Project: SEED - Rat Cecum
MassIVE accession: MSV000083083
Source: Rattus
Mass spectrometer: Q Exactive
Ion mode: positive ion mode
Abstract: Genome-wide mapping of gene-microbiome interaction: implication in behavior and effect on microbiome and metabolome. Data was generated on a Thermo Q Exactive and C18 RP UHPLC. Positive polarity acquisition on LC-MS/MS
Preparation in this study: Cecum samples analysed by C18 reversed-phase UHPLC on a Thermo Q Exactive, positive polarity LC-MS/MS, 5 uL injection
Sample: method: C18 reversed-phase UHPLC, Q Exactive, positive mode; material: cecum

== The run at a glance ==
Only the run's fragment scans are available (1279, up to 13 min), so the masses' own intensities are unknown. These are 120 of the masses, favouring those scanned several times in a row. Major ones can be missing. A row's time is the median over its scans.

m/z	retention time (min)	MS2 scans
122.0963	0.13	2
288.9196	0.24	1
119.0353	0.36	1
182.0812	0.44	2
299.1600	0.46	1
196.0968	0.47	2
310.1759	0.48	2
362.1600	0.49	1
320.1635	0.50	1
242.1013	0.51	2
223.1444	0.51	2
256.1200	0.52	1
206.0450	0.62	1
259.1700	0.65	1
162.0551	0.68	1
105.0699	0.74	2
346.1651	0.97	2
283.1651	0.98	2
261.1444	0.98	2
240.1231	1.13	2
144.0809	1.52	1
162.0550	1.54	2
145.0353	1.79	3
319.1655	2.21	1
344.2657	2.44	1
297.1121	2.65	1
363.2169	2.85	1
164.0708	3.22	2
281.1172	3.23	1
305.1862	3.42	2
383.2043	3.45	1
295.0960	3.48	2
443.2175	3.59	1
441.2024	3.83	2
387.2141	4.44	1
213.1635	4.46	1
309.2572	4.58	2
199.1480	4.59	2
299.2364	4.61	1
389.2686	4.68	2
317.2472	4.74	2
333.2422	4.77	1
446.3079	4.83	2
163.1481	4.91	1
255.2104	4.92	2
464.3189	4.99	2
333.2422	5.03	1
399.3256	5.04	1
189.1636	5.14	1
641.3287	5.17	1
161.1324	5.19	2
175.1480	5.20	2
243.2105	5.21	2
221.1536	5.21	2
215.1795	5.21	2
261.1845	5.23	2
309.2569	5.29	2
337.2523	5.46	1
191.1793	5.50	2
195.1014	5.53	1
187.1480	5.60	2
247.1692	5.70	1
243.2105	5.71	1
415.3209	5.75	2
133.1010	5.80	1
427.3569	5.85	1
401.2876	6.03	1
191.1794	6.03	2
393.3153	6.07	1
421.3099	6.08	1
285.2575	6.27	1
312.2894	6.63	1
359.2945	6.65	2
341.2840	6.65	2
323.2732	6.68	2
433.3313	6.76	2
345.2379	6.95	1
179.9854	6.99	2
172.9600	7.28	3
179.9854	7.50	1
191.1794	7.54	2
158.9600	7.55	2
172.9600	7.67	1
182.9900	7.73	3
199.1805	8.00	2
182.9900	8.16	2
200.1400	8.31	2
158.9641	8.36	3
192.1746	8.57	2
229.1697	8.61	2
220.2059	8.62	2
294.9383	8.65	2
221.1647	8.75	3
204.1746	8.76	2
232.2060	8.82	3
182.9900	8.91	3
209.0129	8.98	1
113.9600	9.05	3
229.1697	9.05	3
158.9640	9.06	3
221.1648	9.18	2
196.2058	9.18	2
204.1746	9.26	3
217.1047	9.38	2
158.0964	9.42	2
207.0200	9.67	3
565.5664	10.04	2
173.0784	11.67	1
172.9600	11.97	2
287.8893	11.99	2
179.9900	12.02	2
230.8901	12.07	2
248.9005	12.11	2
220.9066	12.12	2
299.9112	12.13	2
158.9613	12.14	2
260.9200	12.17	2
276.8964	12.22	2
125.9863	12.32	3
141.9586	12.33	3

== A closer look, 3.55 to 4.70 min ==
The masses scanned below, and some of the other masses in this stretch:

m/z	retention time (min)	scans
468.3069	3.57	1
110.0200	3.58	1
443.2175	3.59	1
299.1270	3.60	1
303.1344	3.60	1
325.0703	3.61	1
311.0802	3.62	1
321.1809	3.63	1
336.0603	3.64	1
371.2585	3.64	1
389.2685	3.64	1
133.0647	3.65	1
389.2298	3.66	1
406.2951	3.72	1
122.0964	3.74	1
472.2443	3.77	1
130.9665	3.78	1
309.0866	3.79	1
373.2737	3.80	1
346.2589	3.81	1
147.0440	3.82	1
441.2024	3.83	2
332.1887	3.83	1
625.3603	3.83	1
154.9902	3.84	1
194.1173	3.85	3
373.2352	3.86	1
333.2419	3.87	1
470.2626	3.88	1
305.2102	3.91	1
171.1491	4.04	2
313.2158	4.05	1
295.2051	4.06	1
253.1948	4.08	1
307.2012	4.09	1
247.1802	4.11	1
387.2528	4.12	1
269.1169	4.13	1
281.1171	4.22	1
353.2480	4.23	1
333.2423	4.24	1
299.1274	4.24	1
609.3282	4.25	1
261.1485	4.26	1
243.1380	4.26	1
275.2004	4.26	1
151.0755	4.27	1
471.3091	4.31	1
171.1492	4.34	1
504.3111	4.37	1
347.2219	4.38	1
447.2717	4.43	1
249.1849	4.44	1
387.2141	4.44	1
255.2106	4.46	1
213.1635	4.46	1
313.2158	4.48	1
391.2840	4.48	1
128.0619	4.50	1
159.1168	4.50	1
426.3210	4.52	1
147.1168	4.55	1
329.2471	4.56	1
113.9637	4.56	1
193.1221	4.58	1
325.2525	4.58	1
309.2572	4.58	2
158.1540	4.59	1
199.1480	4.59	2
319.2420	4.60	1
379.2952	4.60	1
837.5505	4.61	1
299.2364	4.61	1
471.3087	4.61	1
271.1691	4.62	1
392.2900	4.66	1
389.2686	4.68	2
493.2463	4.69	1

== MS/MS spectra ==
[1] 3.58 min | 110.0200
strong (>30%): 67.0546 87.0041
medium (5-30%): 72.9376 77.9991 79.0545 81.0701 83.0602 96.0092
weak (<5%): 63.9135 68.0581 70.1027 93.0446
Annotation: Reads as inorganic or metal-containing ion. This scan alone may not settle the call.

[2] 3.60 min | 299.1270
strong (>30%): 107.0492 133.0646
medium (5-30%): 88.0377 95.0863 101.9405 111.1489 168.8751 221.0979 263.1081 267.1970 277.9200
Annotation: Tentatively Enterolactone, O=C1OCC(Cc2cccc(O)c2)C1Cc1cccc(O)c1 or a related isomer (C18H18O4, [M+H]+). This scan alone may not settle the call.
Possible structures for C18H18O4 [M+H]+ (probability): 24% Enterolactone, O=C1OCC(Cc2cccc(O)c2)C1Cc1cccc(O)c1; 3% 4,4-bis[(3-hydroxyphenyl)methyl]oxolan-2-one, O=C1CC(Cc2cccc(O)c2)(Cc2cccc(O)c2)CO1; 73% something else
Fragment ions: 133.0646 C9H9O+; 107.0492 C7H7O+; 95.0863 C7H11+

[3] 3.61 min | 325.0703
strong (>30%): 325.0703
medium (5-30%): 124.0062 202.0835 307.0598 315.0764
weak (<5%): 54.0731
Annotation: Best ion formula, uncertain: C18H13O6+.

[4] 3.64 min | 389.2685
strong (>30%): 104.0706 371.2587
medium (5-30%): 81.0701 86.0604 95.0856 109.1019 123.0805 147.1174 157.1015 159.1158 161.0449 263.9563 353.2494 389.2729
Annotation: Composition C24H37O4+; not identified further. This scan alone may not settle the call.

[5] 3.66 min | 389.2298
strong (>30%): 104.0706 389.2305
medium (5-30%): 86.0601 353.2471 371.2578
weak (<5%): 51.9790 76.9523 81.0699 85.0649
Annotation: Best ion formula, uncertain: C21H34NaO5+. This scan alone may not settle the call. Much of the strong signal is not assigned to this ion.

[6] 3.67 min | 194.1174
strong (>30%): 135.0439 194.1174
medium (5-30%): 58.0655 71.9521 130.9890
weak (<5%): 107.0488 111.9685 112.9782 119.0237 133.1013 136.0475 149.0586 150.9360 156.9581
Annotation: C11H16NO2+; most likely C11H16NO2 as [M]+. No structure assigned.
Possible structures for C11H16NO2 [M]+ (probability): 48% (4-carboxyphenyl)methyl-trimethylazanium, C[N+](C)(C)Cc1ccc(C(=O)O)cc1; 3% (3-carboxyphenyl)methyl-trimethylazanium, C[N+](C)(C)Cc1cccc(C(=O)O)c1; 49% something else
Fragment ions: 194.1174 C11H16NO2+ (precursor); 135.0439 C8H7O2+ (C3H9N lost); 107.0488 C7H7O+ (C4H9NO lost); 58.0655 C3H8N+

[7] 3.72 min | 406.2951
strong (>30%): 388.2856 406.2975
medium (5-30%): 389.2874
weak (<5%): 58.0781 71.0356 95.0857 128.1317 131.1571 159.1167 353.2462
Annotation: C24H40NO4+; most likely C24H39NO4 as [M+H]+. No structure assigned.
Possible structures for C24H39NO4 [M+H]+ (probability): 14% CC(CCC(=O)O)C1CCC2C3NC(=O)CC4CC(O)CCC4(C)C3CCC12C; 10% CC(CCC(=O)O)C1CCC2C3C(=NO)CC4CC(O)CCC4(C)C3CCC12C; 4% CC(CCC(=O)O)C1CCC2C3CCC4CC(O)CCC4(C)C3CC(=O)NC12C; 72% something else
Fragment ions: 406.2975 C24H40NO4+ (precursor); 388.2856 C24H38NO3+ (H2O lost); 159.1167 C12H15+; 95.0857 C7H11+

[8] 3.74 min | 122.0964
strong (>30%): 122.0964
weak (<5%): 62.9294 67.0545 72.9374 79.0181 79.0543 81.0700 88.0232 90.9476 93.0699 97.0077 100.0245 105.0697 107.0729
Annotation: Composition C8H12N+; not identified further.

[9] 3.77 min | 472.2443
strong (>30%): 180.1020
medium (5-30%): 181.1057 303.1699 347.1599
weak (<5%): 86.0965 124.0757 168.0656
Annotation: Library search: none. Formula candidates: C25H34N3O6+, score 0.55. The first would be C25H33N3O6 as [M+H]+. Assuming C25H34N3O6+: assigned product ions: 347.1599 C18H23N2O5+, 303.1699 C17H23N2O3+, 180.1020 C10H14NO2+, 168.0656 C8H10NO3+.

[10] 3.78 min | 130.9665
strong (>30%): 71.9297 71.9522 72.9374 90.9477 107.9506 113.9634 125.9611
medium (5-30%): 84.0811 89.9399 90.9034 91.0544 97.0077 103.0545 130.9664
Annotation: Reads as inorganic or metal-containing ion.

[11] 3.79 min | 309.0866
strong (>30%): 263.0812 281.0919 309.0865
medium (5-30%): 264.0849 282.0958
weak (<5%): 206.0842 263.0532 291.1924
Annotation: [M+H]+ of C17H12N2O4, probably Flazin, O=C(O)c1cc2c([nH]c3ccccc32)c(-c2ccc(CO)o2)n1.
Possible structures for C17H12N2O4 [M+H]+ (probability): 75% Flazin, O=C(O)c1cc2c([nH]c3ccccc32)c(-c2ccc(CO)o2)n1; 25% something else
Fragment ions: 309.0865 C17H13N2O4+ (precursor); 281.0919 C16H13N2O3+ (CO lost); 263.0812 C16H11N2O2+ (CH2O2 lost)

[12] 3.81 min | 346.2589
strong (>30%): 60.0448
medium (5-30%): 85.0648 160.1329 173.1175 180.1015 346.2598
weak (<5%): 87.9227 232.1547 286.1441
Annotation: Best ion formula, uncertain: C18H36NO5+. This scan alone may not settle the call.
Fragment ions: 346.2598 C18H36NO5+ (precursor); 232.1547 C11H22NO4+; 180.1015 C10H14NO2+; 173.1175 C9H17O3+; 160.1329 C8H18NO2+; 85.0648 C5H9O+; 60.0448 C2H6NO+

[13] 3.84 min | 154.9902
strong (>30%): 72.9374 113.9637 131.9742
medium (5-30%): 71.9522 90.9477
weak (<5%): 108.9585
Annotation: Reads as inorganic or metal-containing ion.

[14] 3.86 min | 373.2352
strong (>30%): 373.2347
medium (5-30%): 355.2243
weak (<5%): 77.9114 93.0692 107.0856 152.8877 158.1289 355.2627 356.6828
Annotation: Best ion formula, uncertain: C21H34NaO4+.
Possible structures for C21H34O4 [M+Na]+ (probability): 11% 5-trans U-46619, CCCCCC(O)C=CC1C2CC(CO2)C1CC=CCCCC(=O)O; 5% Carboprostacyclin, CCCCCC(O)C=CC1C(O)CC2CC(=CCCCC(=O)O)CC21; 4% 5-trans U-44069, CCCCCC(O)C=CC1C2COC(C2)C1CC=CCCCC(=O)O; 80% something else
Fragment ions: 373.2347 C21H34NaO4+ (precursor); 355.2243 C21H32NaO3+ (H2O lost); 107.0856 C8H11+; 93.0692 C7H9+

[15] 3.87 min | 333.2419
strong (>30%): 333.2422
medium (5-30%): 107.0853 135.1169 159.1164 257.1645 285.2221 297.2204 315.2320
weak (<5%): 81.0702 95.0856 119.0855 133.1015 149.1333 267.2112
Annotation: Tentatively Alfaxalone, CC(=O)C1CCC2C3CCC4CC(O)CCC4(C)C3C(=O)CC12C or a related isomer (C21H32O3, [M+H]+). Class: Steroids and steroid derivatives.
Possible structures for C21H32O3 [M+H]+ (probability): 44% Alfaxalone, CC(=O)C1CCC2C3CCC4CC(O)CCC4(C)C3C(=O)CC12C; 6% CC(=O)C1CCC2C3CCC4CC(O)CCC4(C)C3C3OC3C12C; 50% something else
Fragment ions: 333.2422 C21H33O3+ (precursor); 315.2320 C21H31O2+ (H2O lost); 297.2204 C21H29O+ (2 H2O lost); 285.2221 C20H29O+ (CH4O2 lost); 267.2112 C20H27+; 159.1164 C12H15+; 149.1333 C11H17+; 135.1169 C10H15+; 133.1015 C10H13+; 119.0855 C9H11+; 107.0853 C8H11+; 95.0856 C7H11+; 81.0702 C6H9+

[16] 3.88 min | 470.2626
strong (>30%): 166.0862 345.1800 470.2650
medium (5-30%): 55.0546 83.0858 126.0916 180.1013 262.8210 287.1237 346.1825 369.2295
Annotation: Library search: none. No confident formula. Low-mass fragments fit 126.0916 C7H12NO+, 83.0858 C6H11+, 55.0546 C4H7+.

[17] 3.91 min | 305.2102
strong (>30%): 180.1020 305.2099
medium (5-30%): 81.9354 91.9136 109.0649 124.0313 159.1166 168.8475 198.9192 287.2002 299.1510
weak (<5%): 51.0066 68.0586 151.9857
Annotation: Composition C19H29O3+; not identified further. This scan alone may not settle the call.

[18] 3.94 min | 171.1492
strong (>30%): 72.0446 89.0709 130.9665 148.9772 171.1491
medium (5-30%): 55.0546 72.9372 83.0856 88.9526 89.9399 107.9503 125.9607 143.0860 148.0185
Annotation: Tentatively 3-Cyclohexyl-1,1-dimethylurea, CN(C)C(=O)NC1CCCCC1 (C9H18N2O, [M+H]+).
Possible structures for C9H18N2O [M+H]+ (probability): 59% 3-Cyclohexyl-1,1-dimethylurea, CN(C)C(=O)NC1CCCCC1; 41% something else
Fragment ions: 171.1491 C9H19N2O+ (precursor); 89.0709 C3H9N2O+ (C6H10 lost); 83.0856 C6H11+ (C3H8N2O lost); 72.0446 C3H6NO+ (C6H13N lost); 55.0546 C4H7+

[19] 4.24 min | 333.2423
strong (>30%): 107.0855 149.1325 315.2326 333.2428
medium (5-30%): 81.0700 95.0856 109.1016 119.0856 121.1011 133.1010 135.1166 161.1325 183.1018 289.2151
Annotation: Tentatively Alfaxalone, CC(=O)C1CCC2C3CCC4CC(O)CCC4(C)C3C(=O)CC12C (C21H32O3, [M+H]+).
Possible structures for C21H32O3 [M+H]+ (probability): 53% Alfaxalone, CC(=O)C1CCC2C3CCC4CC(O)CCC4(C)C3C(=O)CC12C; 15% CC12CCC(O)CC1CCC1C2=CCC2(C)C(C(=O)CO)CCC12; 4% CC(=O)C12OC1CC1C3CCC4CC(O)CCC4(C)C3CCC12C; 3% CC12CC3OC3CC1CCC1C2CCC2(C)C(C(=O)CO)CCC12; 25% something else
Fragment ions: 333.2428 C21H33O3+ (precursor); 315.2326 C21H31O2+ (H2O lost); 183.1018 C10H15O3+; 161.1325 C12H17+; 149.1325 C11H17+; 135.1166 C10H15+; 133.1010 C10H13+; 121.1011 C9H13+; 119.0856 C9H11+; 109.1016 C8H13+; 107.0855 C8H11+; 95.0856 C7H11+; 81.0700 C6H9+

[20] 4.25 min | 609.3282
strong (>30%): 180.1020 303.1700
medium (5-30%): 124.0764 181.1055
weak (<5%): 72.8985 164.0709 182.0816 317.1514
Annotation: Best ion formula, uncertain: C33H45N4O7+. Class: Tetrapyrroles and derivatives.
Fragment ions: 303.1700 C17H23N2O3+; 182.0816 C9H12NO3+; 180.1020 C10H14NO2+; 124.0764 C7H10NO+

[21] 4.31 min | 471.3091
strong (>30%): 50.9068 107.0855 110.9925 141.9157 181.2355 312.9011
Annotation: Best ion formula, uncertain: C29H43O5+. This scan alone may not settle the call. Much of the strong signal is not assigned to this ion.

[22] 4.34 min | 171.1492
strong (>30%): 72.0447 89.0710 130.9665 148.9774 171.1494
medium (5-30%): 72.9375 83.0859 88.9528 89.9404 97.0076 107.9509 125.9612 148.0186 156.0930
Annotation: Tentatively 3-Cyclohexyl-1,1-dimethylurea, CN(C)C(=O)NC1CCCCC1 (C9H18N2O, [M+H]+).
Possible structures for C9H18N2O [M+H]+ (probability): 59% 3-Cyclohexyl-1,1-dimethylurea, CN(C)C(=O)NC1CCCCC1; 41% something else
Fragment ions: 171.1494 C9H19N2O+ (precursor); 89.0710 C3H9N2O+ (C6H10 lost); 83.0859 C6H11+ (C3H8N2O lost); 72.0447 C3H6NO+ (C6H13N lost)

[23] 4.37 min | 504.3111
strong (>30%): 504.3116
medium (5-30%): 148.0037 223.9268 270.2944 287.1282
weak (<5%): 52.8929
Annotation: C27H47NNaO4S+; most likely C27H47NO4S as [M+Na]+. No structure assigned. Class: Steroids and steroid derivatives. Another ion of the same compound would help confirm this.
Fragment ions: 504.3116 C27H47NNaO4S+ (precursor); 287.1282 C12H24NaO4S+

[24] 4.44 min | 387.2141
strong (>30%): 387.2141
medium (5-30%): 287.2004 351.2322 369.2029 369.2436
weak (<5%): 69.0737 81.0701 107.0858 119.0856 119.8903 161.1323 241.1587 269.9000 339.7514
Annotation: Best ion formula, uncertain: C21H32NaO5+.
Fragment ions: 387.2141 C21H32NaO5+ (precursor); 369.2029 C21H30NaO4+ (H2O lost); 287.2004 C19H27O2+; 241.1587 C17H21O+; 161.1323 C12H17+; 119.0856 C9H11+; 107.0858 C8H11+; 81.0701 C6H9+

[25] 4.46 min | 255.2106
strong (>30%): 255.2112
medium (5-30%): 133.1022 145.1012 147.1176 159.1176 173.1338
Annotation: Composition C19H27+; not identified further. This scan alone may not settle the call.
Possible structures for C19H30O2 [M+H-2H2O]+ (probability): 6% CC12CCC3C(CCC4CC(O)CCC43C)C1=CCC2O; 5% CC12C=CCC1C1C(O)CC3CC(O)CCC3(C)C1CC2; 89% something else
Fragment ions: 255.2112 C19H27+ (precursor); 159.1176 C12H15+ (C7H12 lost); 147.1176 C11H15+; 145.1012 C11H13+; 133.1022 C10H13+

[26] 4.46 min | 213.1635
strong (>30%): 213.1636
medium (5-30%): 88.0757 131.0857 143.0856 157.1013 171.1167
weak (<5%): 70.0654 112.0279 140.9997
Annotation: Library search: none. No confident formula. Neutral losses: C3H6 to 171.1167, C4H8 to 157.1013. Low-mass fragments fit 171.1167 C13H15+, 157.1013 C12H13+, 143.0856 C11H11+, 131.0857 C10H11+.

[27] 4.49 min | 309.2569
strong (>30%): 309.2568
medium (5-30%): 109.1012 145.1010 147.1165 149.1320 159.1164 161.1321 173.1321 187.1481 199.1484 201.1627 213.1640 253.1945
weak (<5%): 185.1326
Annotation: Best ion formula, uncertain: C23H33+. Another ion of the same compound would help confirm this.
Fragment ions: 309.2568 C23H33+ (precursor); 253.1945 C19H25+ (C4H8 lost); 213.1640 C16H21+ (C7H12 lost); 199.1484 C15H19+; 187.1481 C14H19+; 185.1326 C14H17+; 173.1321 C13H17+; 161.1321 C12H17+; 159.1164 C12H15+; 149.1320 C11H17+; 147.1165 C11H15+; 145.1010 C11H13+; 109.1012 C8H13+

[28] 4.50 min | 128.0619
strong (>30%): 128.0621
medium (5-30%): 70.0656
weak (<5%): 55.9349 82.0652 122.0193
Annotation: Reads as inorganic or metal-containing ion. This scan alone may not settle the call.

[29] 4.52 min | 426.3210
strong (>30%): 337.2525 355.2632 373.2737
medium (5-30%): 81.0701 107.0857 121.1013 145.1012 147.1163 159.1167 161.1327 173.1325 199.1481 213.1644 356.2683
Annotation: [M+NH4]+ of C24H40O5, probably Muricholic acid, CC(CCC(=O)O)C1CCC2C3C(O)C(O)C4CC(O)CCC4(C)C3CCC12C. Class: Steroids and steroid derivatives.
Possible structures for C24H40O5 [M+NH4]+ (probability): 73% Muricholic acid, CC(CCC(=O)O)C1CCC2C3C(O)C(O)C4CC(O)CCC4(C)C3CCC12C; 5% CC(CCC(=O)O)C1CCC2C3C(O)CC4CC(O)CCC4(C)C3C(O)CC12C; 22% something else
Fragment ions: 373.2737 C24H37O3+ (2 H2O + NH3 lost); 355.2632 C24H35O2+; 337.2525 C24H33O+; 213.1644 C16H21+; 199.1481 C15H19+; 173.1325 C13H17+; 161.1327 C12H17+; 159.1167 C12H15+; 147.1163 C11H15+; 145.1012 C11H13+; 121.1013 C9H13+; 107.0857 C8H11+; 81.0701 C6H9+

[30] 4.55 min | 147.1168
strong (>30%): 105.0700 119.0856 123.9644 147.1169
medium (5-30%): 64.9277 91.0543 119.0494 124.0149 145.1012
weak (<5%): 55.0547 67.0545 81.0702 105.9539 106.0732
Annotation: Best ion formula, uncertain: C11H15+.
Fragment ions: 147.1169 C11H15+ (precursor); 119.0856 C9H11+ (C2H4 lost); 105.0700 C8H9+ (C3H6 lost); 91.0543 C7H7+ (C4H8 lost); 81.0702 C6H9+ (C5H6 lost); 67.0545 C5H7+ (C6H8 lost); 55.0547 C4H7+ (C7H8 lost)

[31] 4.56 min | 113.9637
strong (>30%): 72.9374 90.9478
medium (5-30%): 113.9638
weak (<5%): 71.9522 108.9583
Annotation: Probably not a sample metabolite as such: iron adduct ion, FeC2H4NO+.

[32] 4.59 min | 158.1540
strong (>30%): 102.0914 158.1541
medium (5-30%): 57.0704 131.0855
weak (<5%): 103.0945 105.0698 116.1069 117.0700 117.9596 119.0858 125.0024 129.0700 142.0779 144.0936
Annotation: C9H20NO+; most likely C9H19NO as [M+H]+. No structure assigned. This scan alone may not settle the call.
Fragment ions: 158.1541 C9H20NO+ (precursor); 102.0914 C5H12NO+ (C4H8 lost); 57.0704 C4H9+

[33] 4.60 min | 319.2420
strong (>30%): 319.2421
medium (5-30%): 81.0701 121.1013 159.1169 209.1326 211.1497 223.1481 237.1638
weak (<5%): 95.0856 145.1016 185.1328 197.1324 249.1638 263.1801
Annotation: Best ion formula, uncertain: C24H31+. This scan alone may not settle the call.
Fragment ions: 319.2421 C24H31+ (precursor); 263.1801 C20H23+ (C4H8 lost); 249.1638 C19H21+ (C5H10 lost); 237.1638 C18H21+ (C6H10 lost); 223.1481 C17H19+ (C7H12 lost); 209.1326 C16H17+; 197.1324 C15H17+; 185.1328 C14H17+; 159.1169 C12H15+; 145.1016 C11H13+; 121.1013 C9H13+; 95.0856 C7H11+; 81.0701 C6H9+

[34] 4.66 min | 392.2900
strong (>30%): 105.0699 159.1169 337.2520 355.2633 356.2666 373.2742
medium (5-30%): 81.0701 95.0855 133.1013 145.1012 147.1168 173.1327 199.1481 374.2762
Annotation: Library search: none. No confident formula. Low-mass fragments fit 173.1327 C13H17+, 159.1169 C12H15+, 147.1168 C11H15+, 145.1012 C11H13+, 133.1013 C10H13+, 105.0699 C8H9+, 95.0855 C7H11+, 81.0701 C6H9+.

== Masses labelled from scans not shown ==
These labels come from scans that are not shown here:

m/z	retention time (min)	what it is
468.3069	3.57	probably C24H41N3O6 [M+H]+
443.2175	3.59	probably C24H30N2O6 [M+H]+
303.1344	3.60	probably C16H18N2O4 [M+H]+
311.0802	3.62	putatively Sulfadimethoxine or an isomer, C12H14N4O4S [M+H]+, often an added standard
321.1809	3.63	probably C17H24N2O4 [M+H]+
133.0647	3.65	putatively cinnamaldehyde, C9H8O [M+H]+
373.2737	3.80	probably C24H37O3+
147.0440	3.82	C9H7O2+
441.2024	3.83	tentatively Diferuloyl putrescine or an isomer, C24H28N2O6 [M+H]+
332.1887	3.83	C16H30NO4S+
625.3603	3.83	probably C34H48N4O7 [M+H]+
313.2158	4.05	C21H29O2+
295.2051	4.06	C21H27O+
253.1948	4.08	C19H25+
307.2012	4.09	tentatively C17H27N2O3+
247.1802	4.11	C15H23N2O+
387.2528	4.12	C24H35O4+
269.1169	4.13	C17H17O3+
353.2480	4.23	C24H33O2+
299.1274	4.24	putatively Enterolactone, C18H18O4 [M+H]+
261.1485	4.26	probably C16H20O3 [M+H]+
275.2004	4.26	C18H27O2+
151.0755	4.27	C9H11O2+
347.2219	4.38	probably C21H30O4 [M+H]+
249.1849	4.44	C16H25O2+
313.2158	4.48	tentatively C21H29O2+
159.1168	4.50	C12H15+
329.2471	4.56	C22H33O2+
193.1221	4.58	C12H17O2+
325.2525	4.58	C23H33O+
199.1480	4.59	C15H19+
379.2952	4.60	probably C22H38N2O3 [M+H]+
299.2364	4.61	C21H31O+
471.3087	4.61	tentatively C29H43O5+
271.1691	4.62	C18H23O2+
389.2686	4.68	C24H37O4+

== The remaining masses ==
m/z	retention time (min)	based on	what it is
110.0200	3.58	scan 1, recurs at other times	probably an inorganic or metal-containing ion (perhaps background, or a peak's tail)
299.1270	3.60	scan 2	tentatively Enterolactone or an isomer, C18H18O4 [M+H]+
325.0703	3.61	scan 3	tentatively C18H13O6+
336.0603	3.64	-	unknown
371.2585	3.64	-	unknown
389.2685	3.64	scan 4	probably C24H37O4+
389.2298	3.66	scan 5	tentatively C21H34NaO5+ (the spectrum may be mixed)
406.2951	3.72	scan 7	probably C24H39NO4 [M+H]+
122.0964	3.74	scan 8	probably C8H12N+
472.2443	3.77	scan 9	unknown
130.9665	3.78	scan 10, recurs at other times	probably an inorganic or metal-containing ion (perhaps background, or a peak's tail)
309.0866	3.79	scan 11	likely Flazin, C17H12N2O4 [M+H]+
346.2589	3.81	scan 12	tentatively C18H36NO5+
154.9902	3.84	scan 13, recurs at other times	probably an inorganic or metal-containing ion (perhaps background, or a peak's tail)
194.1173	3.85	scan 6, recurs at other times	probably C11H16NO2 [M]+ (perhaps background, or a peak's tail)
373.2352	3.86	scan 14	tentatively C21H34NaO4+
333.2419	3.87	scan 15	tentatively Alfaxalone or an isomer, C21H32O3 [M+H]+
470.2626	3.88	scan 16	unknown
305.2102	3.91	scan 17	probably C19H29O3+
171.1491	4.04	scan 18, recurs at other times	tentatively 3-Cyclohexyl-1,1-dimethylurea, C9H18N2O [M+H]+ (perhaps background, or a peak's tail)
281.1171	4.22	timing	probably [M+H-H2O]+ of the molecule that gives 299.1274 (putatively Enterolactone)
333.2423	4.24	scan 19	tentatively Alfaxalone, C21H32O3 [M+H]+
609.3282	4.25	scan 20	tentatively C33H45N4O7+
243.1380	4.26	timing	probably [M+H-H2O]+ of the molecule that gives 261.1485 (C16H20O3)
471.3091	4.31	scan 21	tentatively C29H43O5+ (the spectrum may be mixed)
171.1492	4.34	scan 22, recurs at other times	tentatively 3-Cyclohexyl-1,1-dimethylurea, C9H18N2O [M+H]+ (perhaps background, or a peak's tail)
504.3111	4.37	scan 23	probably C27H47NO4S [M+Na]+
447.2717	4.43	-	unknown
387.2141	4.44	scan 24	tentatively C21H32NaO5+
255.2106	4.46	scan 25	probably C19H27+
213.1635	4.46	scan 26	unknown
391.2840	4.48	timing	probably [M+H-H2O]+ of the molecule that gives 426.3210 (likely Muricholic acid)
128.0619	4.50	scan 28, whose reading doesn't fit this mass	unknown
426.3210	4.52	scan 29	likely Muricholic acid, C24H40O5 [M+NH4]+
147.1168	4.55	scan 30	tentatively C11H15+
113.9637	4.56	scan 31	probably an iron adduct ion
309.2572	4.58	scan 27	tentatively C23H33+
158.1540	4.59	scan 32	probably C9H19NO [M+H]+
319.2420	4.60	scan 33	tentatively C24H31+
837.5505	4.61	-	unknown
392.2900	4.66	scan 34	unknown
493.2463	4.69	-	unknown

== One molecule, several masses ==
- At 4.24 min, 2 masses probably come from one molecule, putatively Enterolactone (C18H18O4): 299.1274 [M+H]+ and 281.1171 [M+H-H2O]+.
- At 4.26 min, 2 masses probably come from one molecule, C16H20O3: 261.1485 [M+H]+ and 243.1380 [M+H-H2O]+.
- At 4.52 min, 2 masses probably come from one molecule, likely Muricholic acid (C24H40O5): 426.3210 [M+NH4]+ and 391.2840 [M+H-H2O]+.